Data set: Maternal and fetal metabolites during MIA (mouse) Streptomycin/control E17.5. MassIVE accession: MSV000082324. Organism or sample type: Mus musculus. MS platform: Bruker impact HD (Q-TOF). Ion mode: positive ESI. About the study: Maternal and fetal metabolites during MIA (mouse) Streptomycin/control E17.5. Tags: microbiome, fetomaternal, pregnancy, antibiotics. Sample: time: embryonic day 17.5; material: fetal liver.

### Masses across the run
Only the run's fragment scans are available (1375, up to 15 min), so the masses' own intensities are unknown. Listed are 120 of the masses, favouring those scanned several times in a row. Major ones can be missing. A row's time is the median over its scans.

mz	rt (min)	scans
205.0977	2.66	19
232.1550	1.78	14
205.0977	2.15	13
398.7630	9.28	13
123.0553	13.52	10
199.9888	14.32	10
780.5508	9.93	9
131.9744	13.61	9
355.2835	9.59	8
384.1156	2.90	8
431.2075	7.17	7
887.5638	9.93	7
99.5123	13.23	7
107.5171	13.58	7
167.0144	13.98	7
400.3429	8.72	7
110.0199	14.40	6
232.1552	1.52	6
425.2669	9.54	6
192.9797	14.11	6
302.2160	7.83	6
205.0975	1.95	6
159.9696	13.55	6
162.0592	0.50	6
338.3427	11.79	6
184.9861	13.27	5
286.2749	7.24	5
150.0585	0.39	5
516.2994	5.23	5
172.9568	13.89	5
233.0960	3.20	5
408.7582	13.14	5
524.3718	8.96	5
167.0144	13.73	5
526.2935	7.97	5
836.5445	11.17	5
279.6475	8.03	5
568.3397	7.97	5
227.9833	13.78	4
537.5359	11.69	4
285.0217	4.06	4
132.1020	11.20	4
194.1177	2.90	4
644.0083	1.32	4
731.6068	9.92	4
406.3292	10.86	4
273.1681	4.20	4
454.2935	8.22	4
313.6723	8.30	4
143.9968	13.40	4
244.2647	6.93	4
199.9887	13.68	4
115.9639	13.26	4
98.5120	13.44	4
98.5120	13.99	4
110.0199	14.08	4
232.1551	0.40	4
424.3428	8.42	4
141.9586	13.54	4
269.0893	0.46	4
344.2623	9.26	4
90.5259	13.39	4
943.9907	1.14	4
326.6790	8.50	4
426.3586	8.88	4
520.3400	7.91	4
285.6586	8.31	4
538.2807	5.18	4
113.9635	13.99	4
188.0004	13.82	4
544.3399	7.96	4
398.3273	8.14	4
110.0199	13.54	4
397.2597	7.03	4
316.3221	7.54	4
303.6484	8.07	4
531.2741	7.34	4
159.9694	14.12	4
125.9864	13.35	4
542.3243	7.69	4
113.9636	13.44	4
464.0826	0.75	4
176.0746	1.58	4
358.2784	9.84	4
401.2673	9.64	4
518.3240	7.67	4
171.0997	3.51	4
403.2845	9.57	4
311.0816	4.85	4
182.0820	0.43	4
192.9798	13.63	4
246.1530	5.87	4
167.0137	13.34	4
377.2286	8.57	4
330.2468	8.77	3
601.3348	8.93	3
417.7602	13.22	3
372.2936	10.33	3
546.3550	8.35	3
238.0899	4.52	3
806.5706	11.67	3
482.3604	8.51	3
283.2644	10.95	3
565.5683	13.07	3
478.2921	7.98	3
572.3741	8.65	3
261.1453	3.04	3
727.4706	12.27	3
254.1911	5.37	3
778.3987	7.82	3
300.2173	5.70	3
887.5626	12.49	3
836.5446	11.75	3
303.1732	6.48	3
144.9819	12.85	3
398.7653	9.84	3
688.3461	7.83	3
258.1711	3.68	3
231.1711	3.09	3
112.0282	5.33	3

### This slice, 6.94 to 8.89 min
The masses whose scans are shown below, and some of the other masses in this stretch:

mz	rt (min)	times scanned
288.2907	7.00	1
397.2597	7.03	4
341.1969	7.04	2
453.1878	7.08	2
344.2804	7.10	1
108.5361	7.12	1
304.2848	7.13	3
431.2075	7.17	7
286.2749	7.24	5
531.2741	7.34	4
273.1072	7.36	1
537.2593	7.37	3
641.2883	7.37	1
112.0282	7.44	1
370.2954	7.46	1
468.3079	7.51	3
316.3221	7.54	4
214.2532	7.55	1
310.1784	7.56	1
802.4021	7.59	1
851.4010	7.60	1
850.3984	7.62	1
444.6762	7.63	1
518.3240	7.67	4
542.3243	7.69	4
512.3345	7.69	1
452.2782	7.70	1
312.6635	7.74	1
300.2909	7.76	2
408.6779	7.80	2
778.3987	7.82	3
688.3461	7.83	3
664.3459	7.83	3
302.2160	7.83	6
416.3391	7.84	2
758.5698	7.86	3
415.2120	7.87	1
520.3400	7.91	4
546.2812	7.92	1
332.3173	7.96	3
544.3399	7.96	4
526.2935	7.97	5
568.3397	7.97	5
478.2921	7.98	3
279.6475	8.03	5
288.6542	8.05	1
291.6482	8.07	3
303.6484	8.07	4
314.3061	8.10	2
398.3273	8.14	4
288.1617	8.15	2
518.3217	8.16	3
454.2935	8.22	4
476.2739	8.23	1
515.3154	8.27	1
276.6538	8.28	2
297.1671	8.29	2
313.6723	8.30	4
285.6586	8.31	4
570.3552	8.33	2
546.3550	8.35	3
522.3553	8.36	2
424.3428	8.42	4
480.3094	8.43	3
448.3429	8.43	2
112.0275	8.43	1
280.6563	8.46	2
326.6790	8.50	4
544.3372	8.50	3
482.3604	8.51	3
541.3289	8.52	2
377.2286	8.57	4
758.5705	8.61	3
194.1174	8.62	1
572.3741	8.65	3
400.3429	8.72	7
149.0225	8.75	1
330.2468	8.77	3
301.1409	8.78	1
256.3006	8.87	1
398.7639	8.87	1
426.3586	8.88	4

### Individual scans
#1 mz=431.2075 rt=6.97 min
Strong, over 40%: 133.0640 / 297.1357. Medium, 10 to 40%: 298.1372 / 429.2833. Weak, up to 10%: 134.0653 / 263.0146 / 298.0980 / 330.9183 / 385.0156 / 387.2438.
Ion formula probably C24H31O7+. A better scan would help confirm this.
Peak assignments: 133.0640: C9H9O+; 297.1357: C15H21O6+ loss of C9H10O

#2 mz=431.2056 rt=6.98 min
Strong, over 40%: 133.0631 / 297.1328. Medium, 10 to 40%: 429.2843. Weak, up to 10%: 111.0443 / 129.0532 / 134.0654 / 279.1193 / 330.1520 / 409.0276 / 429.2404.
Ion formula probably C24H31O7+. A better scan would help confirm this. Much of the strong signal is not assigned to this ion.

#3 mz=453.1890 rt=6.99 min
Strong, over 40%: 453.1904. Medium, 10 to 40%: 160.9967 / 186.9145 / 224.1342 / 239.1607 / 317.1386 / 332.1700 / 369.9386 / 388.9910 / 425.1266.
Ion formula probably C24H30NaO7+. This ion alone may not settle the call.

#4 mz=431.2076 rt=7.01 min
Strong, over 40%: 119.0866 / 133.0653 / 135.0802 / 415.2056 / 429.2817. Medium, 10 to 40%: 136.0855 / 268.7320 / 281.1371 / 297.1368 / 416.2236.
Ion formula probably C24H31O7+.
Peak assignments: 119.0866: C9H11+; 133.0653: C9H9O+; 135.0802: C9H11O+; 281.1371: C15H21O5+ loss of C9H10O2

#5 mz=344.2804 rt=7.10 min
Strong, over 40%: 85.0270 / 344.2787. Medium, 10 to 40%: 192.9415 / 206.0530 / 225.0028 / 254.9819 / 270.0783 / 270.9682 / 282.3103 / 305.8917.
Ion formula probably C19H38NO4+. Much of the strong signal is not assigned to this ion.

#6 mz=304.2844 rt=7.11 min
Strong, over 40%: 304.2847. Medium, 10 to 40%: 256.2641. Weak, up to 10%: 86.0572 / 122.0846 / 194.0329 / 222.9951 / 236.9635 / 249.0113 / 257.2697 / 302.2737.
Ion formula probably C17H38NO3+.

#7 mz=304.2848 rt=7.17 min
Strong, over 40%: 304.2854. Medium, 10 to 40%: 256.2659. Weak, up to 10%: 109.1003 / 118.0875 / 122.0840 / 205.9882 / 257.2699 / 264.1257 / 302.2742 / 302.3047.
Ion formula probably C17H38NO3+.

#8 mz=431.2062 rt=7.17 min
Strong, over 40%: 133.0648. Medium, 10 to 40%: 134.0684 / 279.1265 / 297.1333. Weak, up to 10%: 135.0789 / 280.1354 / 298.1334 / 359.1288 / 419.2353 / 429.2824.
Ion formula probably C24H31O7+. A better scan would help confirm this.
Peak assignments: 133.0648: C9H9O+; 297.1333: C15H21O6+ loss of C9H10O

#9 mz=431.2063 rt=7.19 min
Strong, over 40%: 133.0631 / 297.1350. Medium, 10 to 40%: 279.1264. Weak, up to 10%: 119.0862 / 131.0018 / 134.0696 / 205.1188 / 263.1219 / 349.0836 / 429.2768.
Ion formula probably C24H31O7+. Much of the strong signal is not assigned to this ion.

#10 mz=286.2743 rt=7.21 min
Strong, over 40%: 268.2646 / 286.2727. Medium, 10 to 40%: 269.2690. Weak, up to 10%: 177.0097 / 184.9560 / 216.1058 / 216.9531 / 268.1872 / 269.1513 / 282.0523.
C17H36NO2+; most likely C17H35NO2 as [M+H]+. No structure assigned.
Peak assignments: 268.2646: C17H34NO+ loss of H2O; 286.2727: C17H36NO2+ precursor

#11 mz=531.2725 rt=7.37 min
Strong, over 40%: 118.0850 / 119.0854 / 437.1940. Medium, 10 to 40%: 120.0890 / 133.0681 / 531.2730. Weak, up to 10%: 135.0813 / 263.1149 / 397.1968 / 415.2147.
Fragments with one fitting formula: 135.0813 C9H11O+, 119.0854 C9H11+, 118.0850 C5H12NO2+.

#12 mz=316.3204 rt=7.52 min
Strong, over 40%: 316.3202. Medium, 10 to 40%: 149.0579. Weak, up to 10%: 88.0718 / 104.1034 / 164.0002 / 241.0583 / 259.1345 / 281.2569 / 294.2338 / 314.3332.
Ion formula probably C19H42NO2+. A better scan would help confirm this.

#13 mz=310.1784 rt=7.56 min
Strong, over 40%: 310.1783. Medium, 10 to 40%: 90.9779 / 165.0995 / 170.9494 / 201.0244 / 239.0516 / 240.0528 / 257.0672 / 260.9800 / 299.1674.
Ion formula probably C18H25NNaO2+. This ion alone may not settle the call. Much of the strong signal is not assigned to this ion.

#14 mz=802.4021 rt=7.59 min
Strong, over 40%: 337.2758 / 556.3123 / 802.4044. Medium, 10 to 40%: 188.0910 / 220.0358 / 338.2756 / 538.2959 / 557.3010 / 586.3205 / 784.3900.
Losses from the precursor: H2O to 784.3900.

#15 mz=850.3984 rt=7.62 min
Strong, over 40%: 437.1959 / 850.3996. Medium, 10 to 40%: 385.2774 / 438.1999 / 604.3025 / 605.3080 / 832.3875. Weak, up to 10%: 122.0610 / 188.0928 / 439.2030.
Losses from the precursor: H2O to 832.3875. Fragments with one fitting formula: 122.0610 C7H8NO+.

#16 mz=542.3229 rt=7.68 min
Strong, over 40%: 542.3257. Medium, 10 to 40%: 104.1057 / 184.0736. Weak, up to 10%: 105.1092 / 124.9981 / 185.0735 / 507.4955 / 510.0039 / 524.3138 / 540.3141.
[M+H]+ of LPC 20:5, C28H48NO7P (rule-based lipid annotation).
Peak assignments: 104.1057: C5H14NO+; 184.0736: C5H15NO4P+; 524.3138: C28H47NO6P+ loss of H2O; 542.3257: C28H49NO7P+ precursor

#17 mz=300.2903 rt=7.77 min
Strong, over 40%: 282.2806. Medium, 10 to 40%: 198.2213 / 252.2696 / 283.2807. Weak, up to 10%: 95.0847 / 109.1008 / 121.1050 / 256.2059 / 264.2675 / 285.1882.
C18H38NO2+; most likely C18H37NO2 as [M+H]+. No structure assigned.
Peak assignments: 95.0847: C7H11+; 109.1008: C8H13+; 198.2213: C13H28N+ loss of C5H10O2; 252.2696: C17H34N+ loss of CH4O2; 264.2675: C18H34N+ loss of 2 H2O; 282.2806: C18H36NO+ loss of H2O

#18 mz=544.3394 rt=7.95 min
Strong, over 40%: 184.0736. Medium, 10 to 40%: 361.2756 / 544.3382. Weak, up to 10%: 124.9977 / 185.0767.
C28H51NO7P+; most likely C28H50NO7P as [M+H]+. No structure assigned. Class: Glycerophospholipids.
Peak assignments: 184.0736: C5H15NO4P+; 361.2756: C23H37O3+ loss of C5H14NO4P; 544.3382: C28H51NO7P+ precursor

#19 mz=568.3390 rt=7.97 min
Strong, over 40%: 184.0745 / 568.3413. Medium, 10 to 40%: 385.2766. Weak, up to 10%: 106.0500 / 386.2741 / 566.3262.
C30H51NO7P+; most likely C30H50NO7P as [M+H]+. No structure assigned. Class: Glycerophospholipids.
Peak assignments: 106.0500: C3H8NO3+; 568.3413: C30H51NO7P+ precursor

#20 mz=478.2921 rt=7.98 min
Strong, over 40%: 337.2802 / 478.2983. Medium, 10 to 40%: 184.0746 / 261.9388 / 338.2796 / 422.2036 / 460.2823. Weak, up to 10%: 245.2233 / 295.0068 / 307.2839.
Formula only (level 4): ion C23H45NO7P+; adduct uncertain.
Peak assignments: 338.2796: C17H41NO3P+ loss of C6H4O4; 460.2823: C23H43NO6P+ loss of H2O; 478.2983: C23H45NO7P+ precursor

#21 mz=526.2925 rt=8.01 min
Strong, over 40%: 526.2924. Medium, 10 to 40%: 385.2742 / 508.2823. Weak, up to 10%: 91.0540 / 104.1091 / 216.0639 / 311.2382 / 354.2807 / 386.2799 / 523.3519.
The ion is C27H45NO7P+. Class: Glycerophospholipids.
Peak assignments: 91.0540: C7H7+; 311.2382: C22H31O+; 354.2807: C24H36NO+ loss of C3H9O6P; 385.2742: C25H37O3+ loss of C2H8NO4P; 508.2823: C27H43NO6P+ loss of H2O; 526.2924: C27H45NO7P+ precursor

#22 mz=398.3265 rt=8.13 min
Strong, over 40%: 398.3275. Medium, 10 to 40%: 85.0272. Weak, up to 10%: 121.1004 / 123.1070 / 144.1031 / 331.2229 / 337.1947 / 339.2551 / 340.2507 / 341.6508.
Fragments are those of a acylcarnitine. Mass fits CAR 16:1, C23H43NO4, as [M+H]+. The chain is known only by its carbons and double bonds.
Peak assignments: 85.0272: C4H5O2+; 121.1004: C9H13+; 144.1031: C7H14NO2+; 339.2551: C20H35O4+ loss of C3H9N; 340.2507: C19H34NO4+ loss of C4H10; 398.3275: C23H44NO4+ precursor

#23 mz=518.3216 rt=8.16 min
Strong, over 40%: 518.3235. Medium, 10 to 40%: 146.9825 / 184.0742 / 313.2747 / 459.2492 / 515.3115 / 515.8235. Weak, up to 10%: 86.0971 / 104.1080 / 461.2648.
The ion is C24H50NNaO7P+. Class: Glycerophospholipids.
Peak assignments: 86.0971: C5H12N+; 104.1080: C5H14NO+; 146.9825: C2H5NaO4P+; 313.2747: C19H37O3+; 459.2492: C21H41NaO7P+ loss of C3H9N; 461.2648: C21H43NaO7P+ loss of C3H7N; 518.3235: C24H50NNaO7P+ precursor

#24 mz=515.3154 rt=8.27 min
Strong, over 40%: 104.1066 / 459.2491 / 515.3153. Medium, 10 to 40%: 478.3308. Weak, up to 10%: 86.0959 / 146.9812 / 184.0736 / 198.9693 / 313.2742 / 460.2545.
Losses from the precursor: C4H8 to 459.2491. Fragments with one fitting formula: 104.1066 C5H14NO+, 86.0959 C5H12N+.

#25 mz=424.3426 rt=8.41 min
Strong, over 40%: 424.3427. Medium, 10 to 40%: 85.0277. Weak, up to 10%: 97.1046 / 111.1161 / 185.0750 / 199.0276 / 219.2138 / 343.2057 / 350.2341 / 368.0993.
The ion is C25H46NO4+. Class: Fatty Acyls.
Peak assignments: 85.0277: C4H5O2+; 111.1161: C8H15+; 424.3427: C25H46NO4+ precursor

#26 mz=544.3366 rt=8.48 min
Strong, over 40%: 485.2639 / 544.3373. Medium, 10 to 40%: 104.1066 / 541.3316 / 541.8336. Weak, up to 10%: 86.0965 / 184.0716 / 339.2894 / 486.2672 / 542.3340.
C26H52NNaO7P+; most likely C26H52NO7P as [M+Na]+. No structure assigned. Class: Glycerophospholipids.
Peak assignments: 86.0965: C5H12N+; 104.1066: C5H14NO+; 485.2639: C23H43NaO7P+ loss of C3H9N; 544.3373: C26H52NNaO7P+ precursor

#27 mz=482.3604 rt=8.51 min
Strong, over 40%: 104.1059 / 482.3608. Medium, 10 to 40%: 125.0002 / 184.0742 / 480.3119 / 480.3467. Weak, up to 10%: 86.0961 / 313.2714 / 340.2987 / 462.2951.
Probably LPC O-16:0, C24H52NO6P, as [M+H]+. A better scan would help confirm this.
Peak assignments: 86.0961: C5H12N+; 104.1059: C5H14NO+; 125.0002: C2H6O4P+; 313.2714: C19H37O3+; 482.3608: C24H53NO6P+ precursor

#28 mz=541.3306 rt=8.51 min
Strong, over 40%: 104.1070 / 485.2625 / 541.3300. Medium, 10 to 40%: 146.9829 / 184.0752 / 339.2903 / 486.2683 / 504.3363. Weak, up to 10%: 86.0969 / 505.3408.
Fragments with one fitting formula: 104.1070 C5H14NO+, 86.0969 C5H12N+.

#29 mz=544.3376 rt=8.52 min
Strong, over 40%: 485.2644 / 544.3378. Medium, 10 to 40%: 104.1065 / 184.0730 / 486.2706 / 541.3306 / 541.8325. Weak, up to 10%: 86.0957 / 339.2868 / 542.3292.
C26H52NNaO7P+; most likely C26H52NO7P as [M+Na]+. No structure assigned. Class: Glycerophospholipids.
Peak assignments: 86.0957: C5H12N+; 104.1065: C5H14NO+; 485.2644: C23H43NaO7P+ loss of C3H9N; 544.3378: C26H52NNaO7P+ precursor

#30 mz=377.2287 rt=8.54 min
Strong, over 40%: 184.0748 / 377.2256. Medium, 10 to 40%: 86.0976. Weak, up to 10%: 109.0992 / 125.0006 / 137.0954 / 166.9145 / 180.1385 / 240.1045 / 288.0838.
Fragments with one fitting formula: 86.0976 C5H12N+.

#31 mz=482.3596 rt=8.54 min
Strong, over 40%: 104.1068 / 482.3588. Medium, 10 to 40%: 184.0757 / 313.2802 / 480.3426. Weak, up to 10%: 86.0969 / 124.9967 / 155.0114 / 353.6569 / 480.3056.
The ion is C24H53NO6P+. A better scan would help confirm this.

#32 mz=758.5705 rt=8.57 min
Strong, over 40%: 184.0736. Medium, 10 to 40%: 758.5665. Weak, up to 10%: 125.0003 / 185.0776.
A weak lead: PC 34:2, C42H80NO8P, [M+H]+.
Peak assignments: 125.0003: C2H6O4P+; 184.0736: C5H15NO4P+; 758.5665: C42H81NO8P+ precursor

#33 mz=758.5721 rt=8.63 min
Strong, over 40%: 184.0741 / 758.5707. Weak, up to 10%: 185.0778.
A weak lead: PC 34:2, C42H80NO8P, [M+H]+.

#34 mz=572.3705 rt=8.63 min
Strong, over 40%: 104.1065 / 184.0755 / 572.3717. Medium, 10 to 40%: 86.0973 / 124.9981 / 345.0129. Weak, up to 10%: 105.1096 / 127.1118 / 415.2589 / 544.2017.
A weak lead: LPC 22:4, C30H54NO7P, [M+H]+.
Peak assignments: 86.0973: C5H12N+; 104.1065: C5H14NO+; 127.1118: C8H15O+; 184.0755: C12H10NO+; 415.2589: C22H40O5P+ loss of C8H15NO2; 572.3717: C30H55NO7P+ precursor

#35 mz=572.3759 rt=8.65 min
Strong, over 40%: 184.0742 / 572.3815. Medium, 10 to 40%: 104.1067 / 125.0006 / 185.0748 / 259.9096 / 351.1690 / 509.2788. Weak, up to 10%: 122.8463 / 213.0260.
Fragments with one fitting formula: 104.1067 C5H14NO+. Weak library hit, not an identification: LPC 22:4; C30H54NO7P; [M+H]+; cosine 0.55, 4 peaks.

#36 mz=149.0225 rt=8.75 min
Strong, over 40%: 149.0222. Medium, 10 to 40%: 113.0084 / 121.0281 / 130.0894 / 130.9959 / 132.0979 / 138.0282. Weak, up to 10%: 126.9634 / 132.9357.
Ion formula probably C8H5O3+. Possibly formed in the source.

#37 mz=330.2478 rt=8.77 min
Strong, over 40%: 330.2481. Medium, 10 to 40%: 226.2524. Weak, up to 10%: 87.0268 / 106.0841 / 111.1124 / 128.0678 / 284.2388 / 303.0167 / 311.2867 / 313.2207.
Losses from the precursor: NH3 to 313.2207. Ranked ion formulas (unconfirmed): C18H36NO2S+ 0.20.

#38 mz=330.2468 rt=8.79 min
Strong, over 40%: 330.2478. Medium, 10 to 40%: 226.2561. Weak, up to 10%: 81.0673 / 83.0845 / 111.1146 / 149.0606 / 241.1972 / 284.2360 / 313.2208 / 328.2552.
Losses from the precursor: NH3 to 313.2208. Fragments with one fitting formula: 83.0845 C6H11+.

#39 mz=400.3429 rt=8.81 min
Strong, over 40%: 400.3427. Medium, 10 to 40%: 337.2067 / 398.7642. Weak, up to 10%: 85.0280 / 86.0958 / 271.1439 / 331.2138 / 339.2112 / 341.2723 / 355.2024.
Ion formula probably C23H46NO4+.

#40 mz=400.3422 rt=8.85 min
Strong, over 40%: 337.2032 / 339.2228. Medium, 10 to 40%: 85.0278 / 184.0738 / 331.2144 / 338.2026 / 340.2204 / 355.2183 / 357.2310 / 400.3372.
Ion formula probably C23H46NO4+. Much of the strong signal is not assigned to this ion.

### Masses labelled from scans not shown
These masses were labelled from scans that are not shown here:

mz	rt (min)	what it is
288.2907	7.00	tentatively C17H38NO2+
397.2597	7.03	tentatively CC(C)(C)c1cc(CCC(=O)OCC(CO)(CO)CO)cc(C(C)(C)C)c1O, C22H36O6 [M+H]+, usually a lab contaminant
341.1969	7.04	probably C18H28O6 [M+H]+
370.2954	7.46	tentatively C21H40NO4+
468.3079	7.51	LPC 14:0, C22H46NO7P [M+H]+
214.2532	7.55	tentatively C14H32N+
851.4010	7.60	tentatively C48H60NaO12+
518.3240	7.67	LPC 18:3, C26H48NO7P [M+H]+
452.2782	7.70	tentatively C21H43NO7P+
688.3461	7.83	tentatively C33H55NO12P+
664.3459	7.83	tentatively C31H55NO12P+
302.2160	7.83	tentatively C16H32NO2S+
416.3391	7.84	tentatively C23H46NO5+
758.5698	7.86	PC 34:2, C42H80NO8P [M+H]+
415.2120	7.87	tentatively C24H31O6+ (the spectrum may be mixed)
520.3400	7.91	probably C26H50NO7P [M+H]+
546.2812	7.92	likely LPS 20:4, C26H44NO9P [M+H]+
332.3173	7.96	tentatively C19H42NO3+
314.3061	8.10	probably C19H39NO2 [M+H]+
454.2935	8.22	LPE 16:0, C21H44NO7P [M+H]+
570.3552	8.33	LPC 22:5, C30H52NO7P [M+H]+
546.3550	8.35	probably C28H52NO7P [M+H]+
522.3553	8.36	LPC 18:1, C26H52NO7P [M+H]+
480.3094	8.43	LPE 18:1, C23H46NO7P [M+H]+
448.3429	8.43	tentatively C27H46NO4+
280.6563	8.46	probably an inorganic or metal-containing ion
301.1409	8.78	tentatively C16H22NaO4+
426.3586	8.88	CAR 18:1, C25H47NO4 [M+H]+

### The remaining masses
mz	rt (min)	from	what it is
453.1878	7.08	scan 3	tentatively C24H30NaO7+
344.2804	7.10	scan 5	tentatively C19H38NO4+ (the spectrum may be mixed)
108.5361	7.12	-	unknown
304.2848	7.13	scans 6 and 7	tentatively C17H38NO3+
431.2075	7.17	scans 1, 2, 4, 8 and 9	tentatively C24H31O7+
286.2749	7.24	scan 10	probably C17H35NO2 [M+H]+
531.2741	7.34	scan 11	unknown
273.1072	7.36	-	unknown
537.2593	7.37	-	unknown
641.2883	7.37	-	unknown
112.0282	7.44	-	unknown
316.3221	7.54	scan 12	tentatively C19H42NO2+
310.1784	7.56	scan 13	tentatively C18H25NNaO2+ (the spectrum may be mixed)
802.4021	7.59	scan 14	unknown
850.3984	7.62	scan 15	unknown
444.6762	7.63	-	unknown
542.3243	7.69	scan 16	LPC 20:5, C28H48NO7P [M+H]+
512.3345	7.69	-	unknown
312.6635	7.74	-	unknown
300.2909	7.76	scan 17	probably C18H37NO2 [M+H]+
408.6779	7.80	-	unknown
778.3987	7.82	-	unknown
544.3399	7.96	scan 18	probably C28H50NO7P [M+H]+
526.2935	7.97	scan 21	C27H45NO7P+
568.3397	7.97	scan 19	probably C30H50NO7P [M+H]+
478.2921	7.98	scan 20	C23H45NO7P+
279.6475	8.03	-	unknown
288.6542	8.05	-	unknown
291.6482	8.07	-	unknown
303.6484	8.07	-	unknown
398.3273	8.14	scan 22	CAR 16:1, C23H43NO4 [M+H]+
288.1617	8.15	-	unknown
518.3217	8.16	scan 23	C24H50NNaO7P+
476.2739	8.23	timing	probably [M+Na]+ of the molecule that gives 454.2935 (LPE 16:0)
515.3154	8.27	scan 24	unknown
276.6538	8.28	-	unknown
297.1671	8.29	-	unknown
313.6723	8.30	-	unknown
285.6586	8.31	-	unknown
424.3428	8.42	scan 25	C25H46NO4+
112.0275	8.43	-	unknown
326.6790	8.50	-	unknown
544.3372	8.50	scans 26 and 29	probably C26H52NO7P [M+Na]+
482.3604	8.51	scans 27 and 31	likely LPC O-16:0, C24H52NO6P [M+H]+
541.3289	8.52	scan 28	unknown
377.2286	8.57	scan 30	unknown
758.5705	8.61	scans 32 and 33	tentatively PC 34:2, C42H80NO8P [M+H]+
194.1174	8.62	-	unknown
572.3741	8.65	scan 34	tentatively LPC 22:4, C30H54NO7P [M+H]+
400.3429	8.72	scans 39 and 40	tentatively C23H46NO4+
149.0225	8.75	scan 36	tentatively C8H5O3+
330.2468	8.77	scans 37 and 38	unknown
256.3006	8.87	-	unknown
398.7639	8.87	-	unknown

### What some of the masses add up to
- At 8.22 min, 2 masses probably come from one molecule, LPE 16:0 (C21H44NO7P): 454.2935 [M+H]+ and 476.2739 [M+Na]+.